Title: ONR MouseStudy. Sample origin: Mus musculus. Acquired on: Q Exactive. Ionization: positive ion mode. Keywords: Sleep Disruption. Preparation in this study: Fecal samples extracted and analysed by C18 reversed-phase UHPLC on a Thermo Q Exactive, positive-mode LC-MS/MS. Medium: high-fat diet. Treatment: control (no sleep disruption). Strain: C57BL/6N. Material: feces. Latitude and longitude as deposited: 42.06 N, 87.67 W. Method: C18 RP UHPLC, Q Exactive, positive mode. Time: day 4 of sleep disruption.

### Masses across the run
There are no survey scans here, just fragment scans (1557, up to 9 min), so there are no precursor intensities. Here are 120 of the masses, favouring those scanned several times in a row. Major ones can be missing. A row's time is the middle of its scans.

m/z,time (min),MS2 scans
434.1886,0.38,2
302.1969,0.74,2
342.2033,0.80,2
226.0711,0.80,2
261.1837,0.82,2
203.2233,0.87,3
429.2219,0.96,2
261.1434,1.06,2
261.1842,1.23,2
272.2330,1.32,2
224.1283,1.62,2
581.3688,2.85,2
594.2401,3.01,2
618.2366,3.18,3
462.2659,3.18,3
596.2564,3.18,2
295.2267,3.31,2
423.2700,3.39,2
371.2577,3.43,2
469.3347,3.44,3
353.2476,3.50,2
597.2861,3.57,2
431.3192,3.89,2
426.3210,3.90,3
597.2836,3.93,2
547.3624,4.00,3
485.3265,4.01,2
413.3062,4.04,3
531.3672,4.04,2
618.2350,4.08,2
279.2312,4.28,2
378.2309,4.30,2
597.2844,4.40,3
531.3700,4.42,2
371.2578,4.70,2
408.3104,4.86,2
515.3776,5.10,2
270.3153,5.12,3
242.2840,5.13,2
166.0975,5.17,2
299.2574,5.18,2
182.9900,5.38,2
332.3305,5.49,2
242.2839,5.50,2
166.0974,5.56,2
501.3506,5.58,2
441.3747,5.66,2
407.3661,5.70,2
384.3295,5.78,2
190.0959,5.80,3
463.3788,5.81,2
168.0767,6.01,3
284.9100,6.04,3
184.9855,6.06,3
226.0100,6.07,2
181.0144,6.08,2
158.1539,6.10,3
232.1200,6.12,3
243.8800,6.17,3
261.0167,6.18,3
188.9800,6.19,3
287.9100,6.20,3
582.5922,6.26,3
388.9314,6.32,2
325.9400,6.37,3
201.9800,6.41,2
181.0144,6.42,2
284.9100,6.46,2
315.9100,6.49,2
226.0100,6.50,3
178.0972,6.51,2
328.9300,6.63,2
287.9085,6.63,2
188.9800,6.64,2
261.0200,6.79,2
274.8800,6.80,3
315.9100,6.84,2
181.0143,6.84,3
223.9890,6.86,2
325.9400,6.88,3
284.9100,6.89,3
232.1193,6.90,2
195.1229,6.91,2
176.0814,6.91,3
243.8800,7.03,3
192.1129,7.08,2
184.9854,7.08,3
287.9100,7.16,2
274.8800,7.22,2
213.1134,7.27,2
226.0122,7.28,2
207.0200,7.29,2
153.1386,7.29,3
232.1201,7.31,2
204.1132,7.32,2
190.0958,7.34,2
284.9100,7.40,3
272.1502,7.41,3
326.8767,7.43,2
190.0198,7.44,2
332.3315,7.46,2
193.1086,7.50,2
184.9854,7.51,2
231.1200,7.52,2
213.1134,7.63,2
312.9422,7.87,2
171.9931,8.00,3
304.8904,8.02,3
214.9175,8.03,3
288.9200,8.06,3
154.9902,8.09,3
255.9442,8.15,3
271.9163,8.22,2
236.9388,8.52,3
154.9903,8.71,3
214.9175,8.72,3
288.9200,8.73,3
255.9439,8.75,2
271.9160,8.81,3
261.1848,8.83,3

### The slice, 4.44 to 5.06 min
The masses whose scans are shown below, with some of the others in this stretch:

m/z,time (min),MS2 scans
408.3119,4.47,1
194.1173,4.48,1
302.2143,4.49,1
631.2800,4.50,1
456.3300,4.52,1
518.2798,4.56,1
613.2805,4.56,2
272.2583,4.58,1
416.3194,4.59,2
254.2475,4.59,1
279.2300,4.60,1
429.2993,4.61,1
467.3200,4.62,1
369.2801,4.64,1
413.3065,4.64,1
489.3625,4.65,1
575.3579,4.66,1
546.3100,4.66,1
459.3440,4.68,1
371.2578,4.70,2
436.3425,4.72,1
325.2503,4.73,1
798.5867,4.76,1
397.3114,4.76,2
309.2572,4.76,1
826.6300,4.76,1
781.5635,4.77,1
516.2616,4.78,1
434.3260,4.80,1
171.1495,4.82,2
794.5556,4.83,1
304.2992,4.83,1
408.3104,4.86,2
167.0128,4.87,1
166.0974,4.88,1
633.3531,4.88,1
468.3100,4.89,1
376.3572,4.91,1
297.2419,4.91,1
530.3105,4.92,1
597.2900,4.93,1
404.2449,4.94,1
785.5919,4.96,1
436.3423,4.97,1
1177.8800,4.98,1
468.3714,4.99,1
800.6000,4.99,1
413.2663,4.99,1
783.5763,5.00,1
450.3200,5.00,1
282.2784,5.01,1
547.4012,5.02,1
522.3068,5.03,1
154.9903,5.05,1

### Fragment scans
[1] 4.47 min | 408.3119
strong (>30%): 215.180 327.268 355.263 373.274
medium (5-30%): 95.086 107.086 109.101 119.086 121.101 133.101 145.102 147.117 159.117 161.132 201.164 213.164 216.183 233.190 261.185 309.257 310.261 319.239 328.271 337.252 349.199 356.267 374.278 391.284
Likely 12-Ketolithocholic acid, CC(CCC(=O)O)C1CCC2C3CCC4CC(O)CCC4(C)C3CC(=O)C12C or a close isomer (C24H38O4, [M+NH4]+). Estimated probability 0.77.
Peak assignments: 95.086 C7H11+; 107.086 C8H11+; 109.101 C8H13+; 119.086 C9H11+; 121.101 C9H13+; 133.101 C10H13+; 145.102 C11H13+; 147.117 C11H15+; 159.117 C12H15+; 161.132 C12H17+; 201.164 C15H21+; 213.164 C16H21+; 215.180 C16H23+; 233.190 C16H25O+; 261.185 C17H25O2+; 309.257 C23H33+; 327.268 C23H35O+; 337.252 C24H33O+; 355.263 C24H35O2+ loss of 2 H2O + NH3; 373.274 C24H37O3+ loss of H2O + NH3; 391.284 C24H39O4+ loss of NH3
Chance of each structure for C24H38O4 [M+NH4]+: 12-Ketolithocholic acid, CC(CCC(=O)O)C1CCC2C3CCC4CC(O)CCC4(C)C3CC(=O)C12C 9%; 3a,7k-chenodeoxy-cholic-acid, CC(CCC(=O)O)C1CCC2C3C(=O)CC4CC(O)CCC4(C)C3CCC12C 4%; not listed 87%

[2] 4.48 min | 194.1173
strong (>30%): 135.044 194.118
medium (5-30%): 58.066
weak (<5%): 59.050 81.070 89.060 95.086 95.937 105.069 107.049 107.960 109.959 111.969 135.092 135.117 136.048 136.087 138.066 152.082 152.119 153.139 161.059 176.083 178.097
Ion C11H16NO2+, likely [M]+ of C11H16NO2; structure open. Estimated probability 0.87.
Peak assignments: 58.066 C3H8N+; 135.044 C8H7O2+ loss of C3H9N; 194.118 precursor
Chance of each structure for C11H16NO2 [M]+: (4-carboxyphenyl)methyl-trimethylazanium, C[N+](C)(C)Cc1ccc(C(=O)O)cc1 57%; (3-carboxyphenyl)methyl-trimethylazanium, C[N+](C)(C)Cc1cccc(C(=O)O)c1 6%; not listed 37%

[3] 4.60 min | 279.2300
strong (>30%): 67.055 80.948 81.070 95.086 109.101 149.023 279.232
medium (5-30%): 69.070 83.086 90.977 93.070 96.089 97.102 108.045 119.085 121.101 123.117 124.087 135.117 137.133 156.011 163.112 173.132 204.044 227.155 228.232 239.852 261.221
A weak lead: FA 18:2;O, C18H32O3, [M+H-H2O]+. Estimated probability 0.53.
Peak assignments: 67.055 C5H7+; 69.070 C5H9+; 81.070 C6H9+; 83.086 C6H11+; 93.070 C7H9+; 95.086 C7H11+; 97.102 C7H13+; 109.101 C8H13+; 119.085 C9H11+; 121.101 C9H13+; 123.117 C9H15+; 135.117 C10H15+; 137.133 C10H17+; 163.112 C11H15O+; 261.221 C18H29O+ loss of H2O; 279.232 precursor

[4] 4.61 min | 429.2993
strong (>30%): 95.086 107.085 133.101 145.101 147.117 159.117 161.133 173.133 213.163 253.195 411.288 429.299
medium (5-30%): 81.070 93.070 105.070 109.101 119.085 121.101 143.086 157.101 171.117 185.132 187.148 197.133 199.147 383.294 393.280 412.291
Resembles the [M+H-2H2O]+ spectrum of 1beta,3alpha,7alpha-Trihydroxy-5beta-cholan-24-oic Acid (CC(CCC(=O)O)C1CCC2C3C(O)CC4CC(O)CC(O)C4(C)C3CCC12C, m/z 373.2737); the precursor differs by +C3H4O. Ion formula C27H41O4+. The scaffold is a hypothesis.
Peak assignments: 95.086 C7H11+; 105.070 C8H9+; 107.085 C8H11+; 109.101 C8H13+; 119.085 C9H11+; 121.101 C9H13+; 133.101 C10H13+; 143.086 C11H11+; 145.101 C11H13+; 147.117 C11H15+; 157.101 C12H13+; 159.117 C12H15+; 161.133 C12H17+; 171.117 C13H15+; 173.133 C13H17+; 185.132 C14H17+; 187.148 C14H19+; 197.133 C15H17+; 199.147 C15H19+; 213.163 C16H21+; 393.280 C27H37O2+ loss of 2 H2O; 411.288 C27H39O3+ loss of H2O; 429.299 precursor

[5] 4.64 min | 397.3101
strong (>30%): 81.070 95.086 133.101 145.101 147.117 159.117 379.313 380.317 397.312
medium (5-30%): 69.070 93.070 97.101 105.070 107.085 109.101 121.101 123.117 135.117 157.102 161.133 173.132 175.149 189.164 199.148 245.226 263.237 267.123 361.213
Ion formula C27H41O2+; adduct and structure open. Estimated probability 0.97.
Peak assignments: 69.070 C5H9+; 81.070 C6H9+; 93.070 C7H9+; 95.086 C7H11+; 97.101 C7H13+; 105.070 C8H9+; 107.085 C8H11+; 109.101 C8H13+; 121.101 C9H13+; 123.117 C9H15+; 133.101 C10H13+; 135.117 C10H15+; 145.101 C11H13+; 147.117 C11H15+; 157.102 C12H13+; 159.117 C12H15+; 161.133 C12H17+; 173.132 C13H17+; 175.149 C13H19+; 189.164 C14H21+; 199.148 C15H19+; 245.226 C18H29+; 263.237 C18H31O+; 397.312 precursor

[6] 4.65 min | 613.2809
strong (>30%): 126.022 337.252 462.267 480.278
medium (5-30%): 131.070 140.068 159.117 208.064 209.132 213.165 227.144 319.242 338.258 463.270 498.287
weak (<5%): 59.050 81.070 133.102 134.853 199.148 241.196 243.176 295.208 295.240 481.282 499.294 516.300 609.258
Tentatively 3-Sulfocholyltaurine, CC(CCC(=O)NCCS(=O)(=O)O)C1CCC2C3C(O)CC4CC(OS(=O)(=O)O)CCC4(C)C3CC(O)C12C or a related isomer (C26H45NO10S2, [M+NH4]+). Estimated probability 0.52.
Peak assignments: 59.050 C3H7O+; 81.070 C6H9+; 126.022 C2H8NO3S+; 131.070 C6H11O3+; 159.117 C12H15+; 208.064 C7H14NO4S+; 213.165 C16H21+; 227.144 C16H19O+; 243.176 C17H23O+
Chance of each structure for C26H45NO10S2 [M+NH4]+: 3-Sulfocholyltaurine, CC(CCC(=O)NCCS(=O)(=O)O)C1CCC2C3C(O)CC4CC(OS(=O)(=O)O)CCC4(C)C3CC(O)C12C 28%; CC(CCC(=O)NCCS(=O)(=O)O)C1CCC2C3C(OS(=O)(=O)O)CC4CC(O)CCC4(C)C3CC(O)C12C 14%; CC(CCC(=O)NCCS(=O)(=O)O)C1CCC2C3C(O)CC4CC(O)CCC4(C)C3CC(OS(=O)(=O)O)C12C (in silico) 3%; not listed 55%

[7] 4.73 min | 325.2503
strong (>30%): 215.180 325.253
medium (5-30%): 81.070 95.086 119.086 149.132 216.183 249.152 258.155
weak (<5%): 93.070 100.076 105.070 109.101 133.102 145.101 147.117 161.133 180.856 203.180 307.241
Ion formula C23H33O+; adduct and structure open. Estimated probability 0.92.
Peak assignments: 81.070 C6H9+; 93.070 C7H9+; 95.086 C7H11+; 105.070 C8H9+; 109.101 C8H13+; 119.086 C9H11+; 133.102 C10H13+; 145.101 C11H13+; 147.117 C11H15+; 149.132 C11H17+; 203.180 C15H23+; 215.180 C16H23+; 307.241 C23H31+ loss of H2O; 325.253 precursor

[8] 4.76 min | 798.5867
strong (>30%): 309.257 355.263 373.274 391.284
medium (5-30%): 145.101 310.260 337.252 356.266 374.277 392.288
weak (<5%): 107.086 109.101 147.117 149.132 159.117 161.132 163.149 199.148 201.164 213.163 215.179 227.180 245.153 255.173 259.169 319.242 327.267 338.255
Likely 12-Ketolithocholic acid, CC(CCC(=O)O)C1CCC2C3CCC4CC(O)CCC4(C)C3CC(=O)C12C or a close isomer (C24H38O4, [2M+NH4]+). This ion alone may not settle the call. Estimated probability 0.78.
Peak assignments: 145.101 C11H13+; 149.132 C11H17+; 309.257 C23H33+; 319.242 C24H31+; 337.252 C24H33O+; 355.263 C24H35O2+; 373.274 C24H37O3+; 391.284 C24H39O4+

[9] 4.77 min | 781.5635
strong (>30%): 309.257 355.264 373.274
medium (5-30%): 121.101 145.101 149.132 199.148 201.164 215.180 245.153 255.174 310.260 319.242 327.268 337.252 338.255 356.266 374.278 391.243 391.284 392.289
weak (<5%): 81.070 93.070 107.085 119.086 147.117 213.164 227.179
Elutes with scan 8, and together they fit one molecule, C24H38O4, as [2M+NH4]+ there and [2M+H]+ here. So this ion is probably C48H77O8+.
Peak assignments: 121.101 C9H13+; 145.101 C11H13+; 149.132 C11H17+; 199.148 C15H19+; 201.164 C15H21+; 215.180 C16H23+; 245.153 C16H21O2+; 255.174 C18H23O+; 309.257 C23H33+; 319.242 C24H31+; 327.268 C23H35O+; 337.252 C24H33O+; 355.264 C24H35O2+; 373.274 C24H37O3+; 391.243 C30H31+; 391.284 C24H39O4+

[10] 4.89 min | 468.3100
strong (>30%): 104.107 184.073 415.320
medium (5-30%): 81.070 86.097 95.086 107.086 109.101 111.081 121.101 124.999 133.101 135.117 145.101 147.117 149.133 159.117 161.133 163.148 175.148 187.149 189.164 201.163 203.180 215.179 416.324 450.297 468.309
LPC 14:0, C22H46NO7P, [M+H]+; lysophosphatidylcholine by its class-specific fragments.
Peak assignments: 81.070 C6H9+; 86.097 C5H12N+; 95.086 C7H11+; 104.107 C5H14NO+; 107.086 C8H11+; 109.101 C8H13+; 111.081 C7H11O+; 121.101 C9H13+; 124.999 C2H6O4P+; 133.101 C10H13+; 135.117 C10H15+; 145.101 C11H13+; 147.117 C11H15+; 149.133 C11H17+; 159.117 C12H15+; 161.133 C12H17+; 163.148 C12H19+; 175.148 C13H19+; 184.073 C5H15NO4P+; 187.149 C14H19+; 189.164 C14H21+; 201.163 C15H21+; 203.180 C15H23+; 215.179 C16H23+; 450.297 C22H45NO6P+ loss of H2O; 468.309 precursor

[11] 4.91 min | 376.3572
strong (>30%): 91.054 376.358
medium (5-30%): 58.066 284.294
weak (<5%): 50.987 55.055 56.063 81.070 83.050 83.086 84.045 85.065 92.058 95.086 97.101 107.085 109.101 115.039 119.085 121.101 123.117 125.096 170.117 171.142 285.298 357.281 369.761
Ion C25H46NO+, likely [M]+ of C25H46NO; structure open. Estimated probability 0.94.
Peak assignments: 58.066 C3H8N+; 84.045 C4H6NO+; 91.054 C7H7+; 284.294 C18H38NO+ loss of C7H8; 376.358 precursor
Chance of each structure for C25H46NO [M]+: C[N+](C)(CCCCCCCCCCCCCCCCO)Cc1ccccc1 (in silico) 18%; not listed 82%

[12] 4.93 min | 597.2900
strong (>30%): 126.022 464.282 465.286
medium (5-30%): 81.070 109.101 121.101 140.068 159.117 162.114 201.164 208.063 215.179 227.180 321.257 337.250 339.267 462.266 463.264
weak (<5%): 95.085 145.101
Tentatively Taurochenodeoxycholic acid 3-sulfate, CC(CCC(=O)NCCS(=O)(=O)O)C1CCC2C3C(O)CC4CC(OS(=O)(=O)O)CCC4(C)C3CCC12C or a related isomer (C26H45NO9S2, [M+NH4]+). A better scan would help confirm this. Estimated probability 0.54.
Peak assignments: 81.070 C6H9+; 95.085 C7H11+; 109.101 C8H13+; 121.101 C9H13+; 126.022 C2H8NO3S+; 145.101 C11H13+; 159.117 C12H15+; 162.114 C7H16NO3+; 201.164 C15H21+; 208.063 C7H14NO4S+; 215.179 C16H23+; 227.180 C17H23+; 339.267 C24H35O+; 464.282 C22H42NO9+
Chance of each structure for C26H45NO9S2 [M+NH4]+: Taurochenodeoxycholic acid 3-sulfate, CC(CCC(=O)NCCS(=O)(=O)O)C1CCC2C3C(O)CC4CC(OS(=O)(=O)O)CCC4(C)C3CCC12C 21%; Taurochenodeoxycholic acid 7-sulfate, CC(CCC(=O)NCCS(=O)(=O)O)C1CCC2C3C(OS(=O)(=O)O)CC4CC(O)CCC4(C)C3CCC12C 7%; taurodeoxycholic acid 3-sulfate, CC(CCC(=O)NCCS(=O)(=O)O)C1CCC2C3CCC4CC(OS(=O)(=O)O)CCC4(C)C3CC(O)C12C 5%; not listed 67%

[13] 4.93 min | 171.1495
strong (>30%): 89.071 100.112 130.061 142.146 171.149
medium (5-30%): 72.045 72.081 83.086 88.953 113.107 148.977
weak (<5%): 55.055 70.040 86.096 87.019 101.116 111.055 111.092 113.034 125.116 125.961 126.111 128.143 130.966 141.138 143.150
Ion C9H19N2O+, likely [M+H]+ of C9H18N2O; structure open. Estimated probability 0.94.
Peak assignments: 72.045 C3H6NO+ loss of C6H13N; 72.081 C4H10N+ loss of C5H9NO; 83.086 C6H11+ loss of C3H8N2O; 89.071 C3H9N2O+ loss of C6H10; 100.112 C6H14N+ loss of C3H5NO; 113.107 C6H13N2+ loss of C3H6O; 171.149 precursor

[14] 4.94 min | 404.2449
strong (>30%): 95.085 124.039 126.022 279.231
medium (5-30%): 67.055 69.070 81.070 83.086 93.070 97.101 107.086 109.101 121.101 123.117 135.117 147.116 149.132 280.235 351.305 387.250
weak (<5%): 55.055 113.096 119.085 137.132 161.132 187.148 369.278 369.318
Best ion formula, uncertain: C20H38NO5S+. Estimated probability 0.68.
Peak assignments: 55.055 C4H7+; 67.055 C5H7+; 69.070 C5H9+; 81.070 C6H9+; 83.086 C6H11+; 93.070 C7H9+; 95.085 C7H11+; 97.101 C7H13+; 107.086 C8H11+; 109.101 C8H13+; 113.096 C7H13O+; 119.085 C9H11+; 121.101 C9H13+; 123.117 C9H15+; 124.039 C6H6NO2+; 126.022 C2H8NO3S+; 135.117 C10H15+; 147.116 C11H15+; 149.132 C11H17+; 279.231 C18H31O2+

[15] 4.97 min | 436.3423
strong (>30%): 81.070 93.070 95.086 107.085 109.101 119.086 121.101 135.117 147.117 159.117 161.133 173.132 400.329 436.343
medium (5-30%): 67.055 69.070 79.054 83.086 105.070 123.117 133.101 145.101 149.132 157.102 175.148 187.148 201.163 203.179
Best ion formula, uncertain: C26H46NO4+. Estimated probability 0.88.
Peak assignments: 67.055 C5H7+; 69.070 C5H9+; 79.054 C6H7+; 81.070 C6H9+; 83.086 C6H11+; 93.070 C7H9+; 95.086 C7H11+; 105.070 C8H9+; 107.085 C8H11+; 109.101 C8H13+; 119.086 C9H11+; 121.101 C9H13+; 123.117 C9H15+; 133.101 C10H13+; 135.117 C10H15+; 145.101 C11H13+; 147.117 C11H15+; 149.132 C11H17+; 157.102 C12H13+; 159.117 C12H15+; 161.133 C12H17+; 173.132 C13H17+; 175.148 C13H19+; 187.148 C14H19+; 201.163 C15H21+; 203.179 C15H23+; 436.343 precursor

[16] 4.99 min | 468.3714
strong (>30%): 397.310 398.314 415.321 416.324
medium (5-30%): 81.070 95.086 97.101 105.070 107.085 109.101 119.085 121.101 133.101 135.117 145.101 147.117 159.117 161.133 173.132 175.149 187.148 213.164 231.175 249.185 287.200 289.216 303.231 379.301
[M+NH4]+, C27H46O5, CC(CCCC(C)C1CCC2C3C(O)CC4CC(O)CCC4(C)C3CC(O)C12C)C(=O)O, trihydroxycholestanoic acid [level 2].
Peak assignments: 81.070 C6H9+; 95.086 C7H11+; 97.101 C7H13+; 105.070 C8H9+; 107.085 C8H11+; 109.101 C8H13+; 119.085 C9H11+; 121.101 C9H13+; 133.101 C10H13+; 135.117 C10H15+; 145.101 C11H13+; 147.117 C11H15+; 159.117 C12H15+; 161.133 C12H17+; 173.132 C13H17+; 187.148 C14H19+; 213.164 C16H21+; 379.301 C27H39O+; 397.310 C27H41O2+; 415.321 C27H43O3+ loss of 2 H2O + NH3

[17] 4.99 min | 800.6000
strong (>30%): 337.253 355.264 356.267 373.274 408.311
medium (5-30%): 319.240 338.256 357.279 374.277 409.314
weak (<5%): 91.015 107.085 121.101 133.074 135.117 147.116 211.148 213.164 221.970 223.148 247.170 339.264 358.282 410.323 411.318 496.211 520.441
Best ion formula, uncertain: C48H82NO8+. This ion alone may not settle the call. Estimated probability 0.64.
Peak assignments: 319.240 C24H31+; 337.253 C24H33O+; 355.264 C24H35O2+; 357.279 C24H37O2+; 373.274 C24H37O3+; 408.311 C24H42NO4+

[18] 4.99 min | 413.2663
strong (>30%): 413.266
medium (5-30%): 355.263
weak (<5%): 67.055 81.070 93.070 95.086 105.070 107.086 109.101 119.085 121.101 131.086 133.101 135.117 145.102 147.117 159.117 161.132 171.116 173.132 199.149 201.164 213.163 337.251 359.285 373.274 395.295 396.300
Best ion formula, uncertain: C24H38NaO4+. A better scan would help confirm this. Estimated probability 0.74.
Peak assignments: 67.055 C5H7+; 81.070 C6H9+; 93.070 C7H9+; 95.086 C7H11+; 105.070 C8H9+; 107.086 C8H11+; 109.101 C8H13+; 119.085 C9H11+; 121.101 C9H13+; 131.086 C10H11+; 133.101 C10H13+; 135.117 C10H15+; 145.102 C11H13+; 147.117 C11H15+; 159.117 C12H15+; 161.132 C12H17+; 171.116 C13H15+; 173.132 C13H17+; 199.149 C15H19+; 201.164 C15H21+; 413.266 precursor
Chance of each structure for C24H38O4 [M+Na]+: Apocholic acid, CC(CCC(=O)O)C1CCC2=C3CCC4CC(O)CCC4(C)C3CC(O)C21C 13%; 7alpha-hydroxy-3-oxo-5beta-cholan-24-oate, CC(CCC(=O)O)C1CCC2C3C(O)CC4CC(=O)CCC4(C)C3CCC12C 7%; 3beta,6beta-Dihydroxychol-4-en-24-oic Acid, CC(CCC(=O)O)C1CCC2C3CC(O)C4=CC(O)CCC4(C)C3CCC12C 4%; COC(=O)CC(C)C1CCC2C3C(O)CC4CC(=O)CCC4(C)C3CCC12C 3%; not listed 73%

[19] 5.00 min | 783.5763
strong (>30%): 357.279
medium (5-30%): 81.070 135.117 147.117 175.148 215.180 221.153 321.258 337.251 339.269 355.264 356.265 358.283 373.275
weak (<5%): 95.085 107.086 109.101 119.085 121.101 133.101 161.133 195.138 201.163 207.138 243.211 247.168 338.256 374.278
Tentatively CC(CCC(=O)O)C1CCC2C3C(O)CC4CC(OC(=O)CCC(C)C5CCC6C7C(O)CC8CC(O)CCC8(C)C7CC(O)C56C)CCC4(C)C3CCC12C or a related isomer (C48H78O8, [M+H]+). Estimated probability 0.51.
Peak assignments: 81.070 C6H9+; 107.086 C8H11+; 135.117 C10H15+; 147.117 C11H15+; 175.148 C13H19+; 215.180 C16H23+; 221.153 C14H21O2+; 321.258 C24H33+; 337.251 C24H33O+; 339.269 C24H35O+; 355.264 C24H35O2+; 357.279 C24H37O2+; 373.275 C24H37O3+
Chance of each structure for C48H78O8 [M+H]+: CC(CCC(=O)O)C1CCC2C3C(O)CC4CC(OC(=O)CCC(C)C5CCC6C7C(O)CC8CC(O)CCC8(C)C7CC(O)C56C)CCC4(C)C3CCC12C 38%; CC(CCC(=O)OC1CCC2(C)C(C1)CC(O)C1C2CC(O)C2(C)C(C(C)CCC(=O)O)CCC12)C1CCC2C3CCC4CC(O)CCC4(C)C3CC(O)C12C 10%; CC(CCC(=O)OC1CCC2(C)C(C1)CC(O)C1C2CC(O)C2(C)C(C(C)CCC(=O)O)CCC12)C1CCC2C3C(O)CC4CC(O)CCC4(C)C3CCC12C 7%; not listed 45%

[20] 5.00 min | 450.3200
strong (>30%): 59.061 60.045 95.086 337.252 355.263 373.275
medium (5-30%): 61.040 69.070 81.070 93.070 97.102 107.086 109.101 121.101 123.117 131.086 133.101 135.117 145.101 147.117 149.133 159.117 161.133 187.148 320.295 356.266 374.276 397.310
Ion formula C26H44NO5+; adduct and structure open. Estimated probability 0.96.
Peak assignments: 69.070 C5H9+; 81.070 C6H9+; 93.070 C7H9+; 95.086 C7H11+; 97.102 C7H13+; 107.086 C8H11+; 109.101 C8H13+; 121.101 C9H13+; 123.117 C9H15+; 131.086 C10H11+; 133.101 C10H13+; 135.117 C10H15+; 145.101 C11H13+; 147.117 C11H15+; 149.133 C11H17+; 159.117 C12H15+; 161.133 C12H17+; 187.148 C14H19+; 320.295 C21H38NO+; 337.252 C24H33O+; 355.263 C24H35O2+; 373.275 C24H37O3+ loss of C2H7NO2

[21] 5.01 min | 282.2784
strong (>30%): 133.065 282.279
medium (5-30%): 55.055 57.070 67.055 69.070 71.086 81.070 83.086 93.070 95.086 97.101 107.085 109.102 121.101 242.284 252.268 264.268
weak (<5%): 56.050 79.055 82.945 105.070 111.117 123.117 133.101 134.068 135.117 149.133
Ion formula C18H36NO+; adduct and structure open. Estimated probability 1.00.
Peak assignments: 55.055 C4H7+; 56.050 C3H6N+; 57.070 C4H9+; 67.055 C5H7+; 69.070 C5H9+; 71.086 C5H11+; 79.055 C6H7+; 81.070 C6H9+; 83.086 C6H11+; 93.070 C7H9+; 95.086 C7H11+; 97.101 C7H13+; 105.070 C8H9+; 107.085 C8H11+; 109.102 C8H13+; 111.117 C8H15+; 121.101 C9H13+; 123.117 C9H15+; 133.101 C10H13+; 135.117 C10H15+; 149.133 C11H17+; 252.268 C17H34N+ loss of CH2O; 264.268 C18H34N+ loss of H2O; 282.279 precursor

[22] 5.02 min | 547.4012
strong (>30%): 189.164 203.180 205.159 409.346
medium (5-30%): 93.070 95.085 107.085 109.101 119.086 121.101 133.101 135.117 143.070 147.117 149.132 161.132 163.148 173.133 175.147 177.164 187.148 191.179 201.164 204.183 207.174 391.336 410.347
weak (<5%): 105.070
Ion C33H55O6+, likely [M+H]+ of C33H54O6; structure open. Estimated probability 0.91.
Peak assignments: 93.070 C7H9+; 95.085 C7H11+; 105.070 C8H9+; 107.085 C8H11+; 109.101 C8H13+; 119.086 C9H11+; 121.101 C9H13+; 133.101 C10H13+; 135.117 C10H15+; 143.070 C7H11O3+; 147.117 C11H15+; 149.132 C11H17+; 161.132 C12H17+; 163.148 C12H19+; 173.133 C13H17+; 175.147 C13H19+; 177.164 C13H21+; 187.148 C14H19+; 189.164 C14H21+; 191.179 C14H23+; 201.164 C15H21+; 203.180 C15H23+; 205.159 C14H21O+; 207.174 C14H23O+; 409.346 C29H45O+
Chance of each structure for C33H54O6 [M+H]+: CC1(C)CCC2(C(=O)OCC(O)CO)CCC3(C)C(=CCC4C5(C)CC(O)C(O)C(C)(C)C5CCC43C)C2C1 (in silico) 8%; CC1CCC2(C(=O)OCC(O)CO)CCC3(C)C(=CCC4C5(C)CC(O)C(O)C(C)(C)C5CCC43C)C2C1C (in silico) 6%; not listed 86%

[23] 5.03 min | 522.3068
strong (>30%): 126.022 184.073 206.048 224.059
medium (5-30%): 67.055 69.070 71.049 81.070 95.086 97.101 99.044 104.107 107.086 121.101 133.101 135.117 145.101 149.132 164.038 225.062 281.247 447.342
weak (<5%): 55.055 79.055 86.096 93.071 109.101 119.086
Fragments with one fitting formula: 135.117 C10H15+, 133.101 C10H13+, 121.101 C9H13+, 107.086 C8H11+, 104.107 C5H14NO+, 97.101 C7H13+, 95.086 C7H11+, 81.070 C6H9+, 69.070 C5H9+, 67.055 C5H7+.

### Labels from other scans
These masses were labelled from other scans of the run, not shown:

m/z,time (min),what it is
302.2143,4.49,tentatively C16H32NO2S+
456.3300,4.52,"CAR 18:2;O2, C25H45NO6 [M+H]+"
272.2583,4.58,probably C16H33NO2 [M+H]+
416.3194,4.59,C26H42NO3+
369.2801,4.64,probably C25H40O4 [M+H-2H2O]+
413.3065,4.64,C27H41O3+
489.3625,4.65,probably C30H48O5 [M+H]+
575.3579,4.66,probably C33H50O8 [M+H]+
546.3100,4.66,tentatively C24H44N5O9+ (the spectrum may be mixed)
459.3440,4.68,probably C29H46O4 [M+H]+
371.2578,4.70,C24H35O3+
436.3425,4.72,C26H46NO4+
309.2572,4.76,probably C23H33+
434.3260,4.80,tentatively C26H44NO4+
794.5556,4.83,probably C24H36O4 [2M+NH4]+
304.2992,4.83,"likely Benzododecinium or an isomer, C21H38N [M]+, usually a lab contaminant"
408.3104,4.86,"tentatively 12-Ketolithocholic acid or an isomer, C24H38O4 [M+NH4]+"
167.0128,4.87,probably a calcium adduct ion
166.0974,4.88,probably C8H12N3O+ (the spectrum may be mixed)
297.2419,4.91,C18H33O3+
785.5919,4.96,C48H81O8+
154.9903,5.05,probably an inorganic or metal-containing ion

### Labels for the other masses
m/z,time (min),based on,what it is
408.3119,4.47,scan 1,"likely 12-Ketolithocholic acid or an isomer, C24H38O4 [M+NH4]+"
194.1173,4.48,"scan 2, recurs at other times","probably C11H16NO2 [M]+ (perhaps background, or a peak's tail)"
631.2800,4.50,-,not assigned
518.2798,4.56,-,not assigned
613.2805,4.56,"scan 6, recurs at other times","tentatively 3-Sulfocholyltaurine or an isomer, C26H45NO10S2 [M+NH4]+ (perhaps background, or a peak's tail)"
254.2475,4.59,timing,probably [M+H-H2O]+ of the molecule that gives 272.2583 (C16H33NO2)
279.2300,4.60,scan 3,"tentatively FA 18:2;O, C18H32O3 [M+H-H2O]+"
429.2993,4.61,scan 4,C27H41O4+
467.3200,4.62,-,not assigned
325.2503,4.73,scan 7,C23H33O+
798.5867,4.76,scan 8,"likely 12-Ketolithocholic acid or an isomer, C24H38O4 [2M+NH4]+"
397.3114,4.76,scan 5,C27H41O2+
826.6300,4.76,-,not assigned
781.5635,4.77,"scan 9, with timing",probably [2M+H]+ of the molecule that gives 798.5867 (likely 12-Ketolithocholic acid or an isomer)
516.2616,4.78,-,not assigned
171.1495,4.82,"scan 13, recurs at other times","probably C9H18N2O [M+H]+ (perhaps background, or a peak's tail)"
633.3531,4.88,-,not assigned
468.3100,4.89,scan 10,"LPC 14:0, C22H46NO7P [M+H]+"
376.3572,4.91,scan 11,probably C25H46NO [M]+
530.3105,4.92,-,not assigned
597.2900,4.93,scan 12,"tentatively Taurochenodeoxycholic acid 3-sulfate or an isomer, C26H45NO9S2 [M+NH4]+"
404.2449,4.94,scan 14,tentatively C20H38NO5S+
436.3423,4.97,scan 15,tentatively C26H46NO4+
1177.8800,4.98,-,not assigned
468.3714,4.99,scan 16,"putatively trihydroxycholestanoic acid, C27H46O5 [M+NH4]+"
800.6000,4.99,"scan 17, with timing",probably [M+NH4]+ of the molecule that gives 783.5763 (C48H78O8)
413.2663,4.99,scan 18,tentatively C24H38NaO4+
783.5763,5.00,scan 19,"tentatively CC(CCC(=O)O)C1CCC2C3C(O)CC4CC(OC(=O)CCC(C)C5CCC6C7C(O)CC8CC(O)CCC8(C)C7CC(O)C56C)CCC4(C)C3CCC12C or an isomer, C48H78O8 [M+H]+"
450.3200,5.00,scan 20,C26H44NO5+
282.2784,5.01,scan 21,C18H36NO+
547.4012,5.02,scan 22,probably C33H54O6 [M+H]+
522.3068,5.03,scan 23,not assigned

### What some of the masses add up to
- At 4.58 min, 2 masses probably come from one molecule, C16H33NO2: 272.2583 [M+H]+ and 254.2475 [M+H-H2O]+.
- At 4.76 min, 2 masses probably come from one molecule, likely 12-Ketolithocholic acid or an isomer (C24H38O4): 798.5867 [2M+NH4]+ and 781.5635 [2M+H]+.
- At 5.00 min, 2 masses probably come from one molecule, tentatively CC(CCC(=O)O)C1CCC2C3C(O)CC4CC(OC(=O)CCC(C)C5CCC6C7C(O)CC8CC(O)CCC8(C)C7CC(O)C56C)CCC4(C)C3CCC12C or an isomer (C48H78O8): 783.5763 [M+H]+ and 800.6000 [M+NH4]+.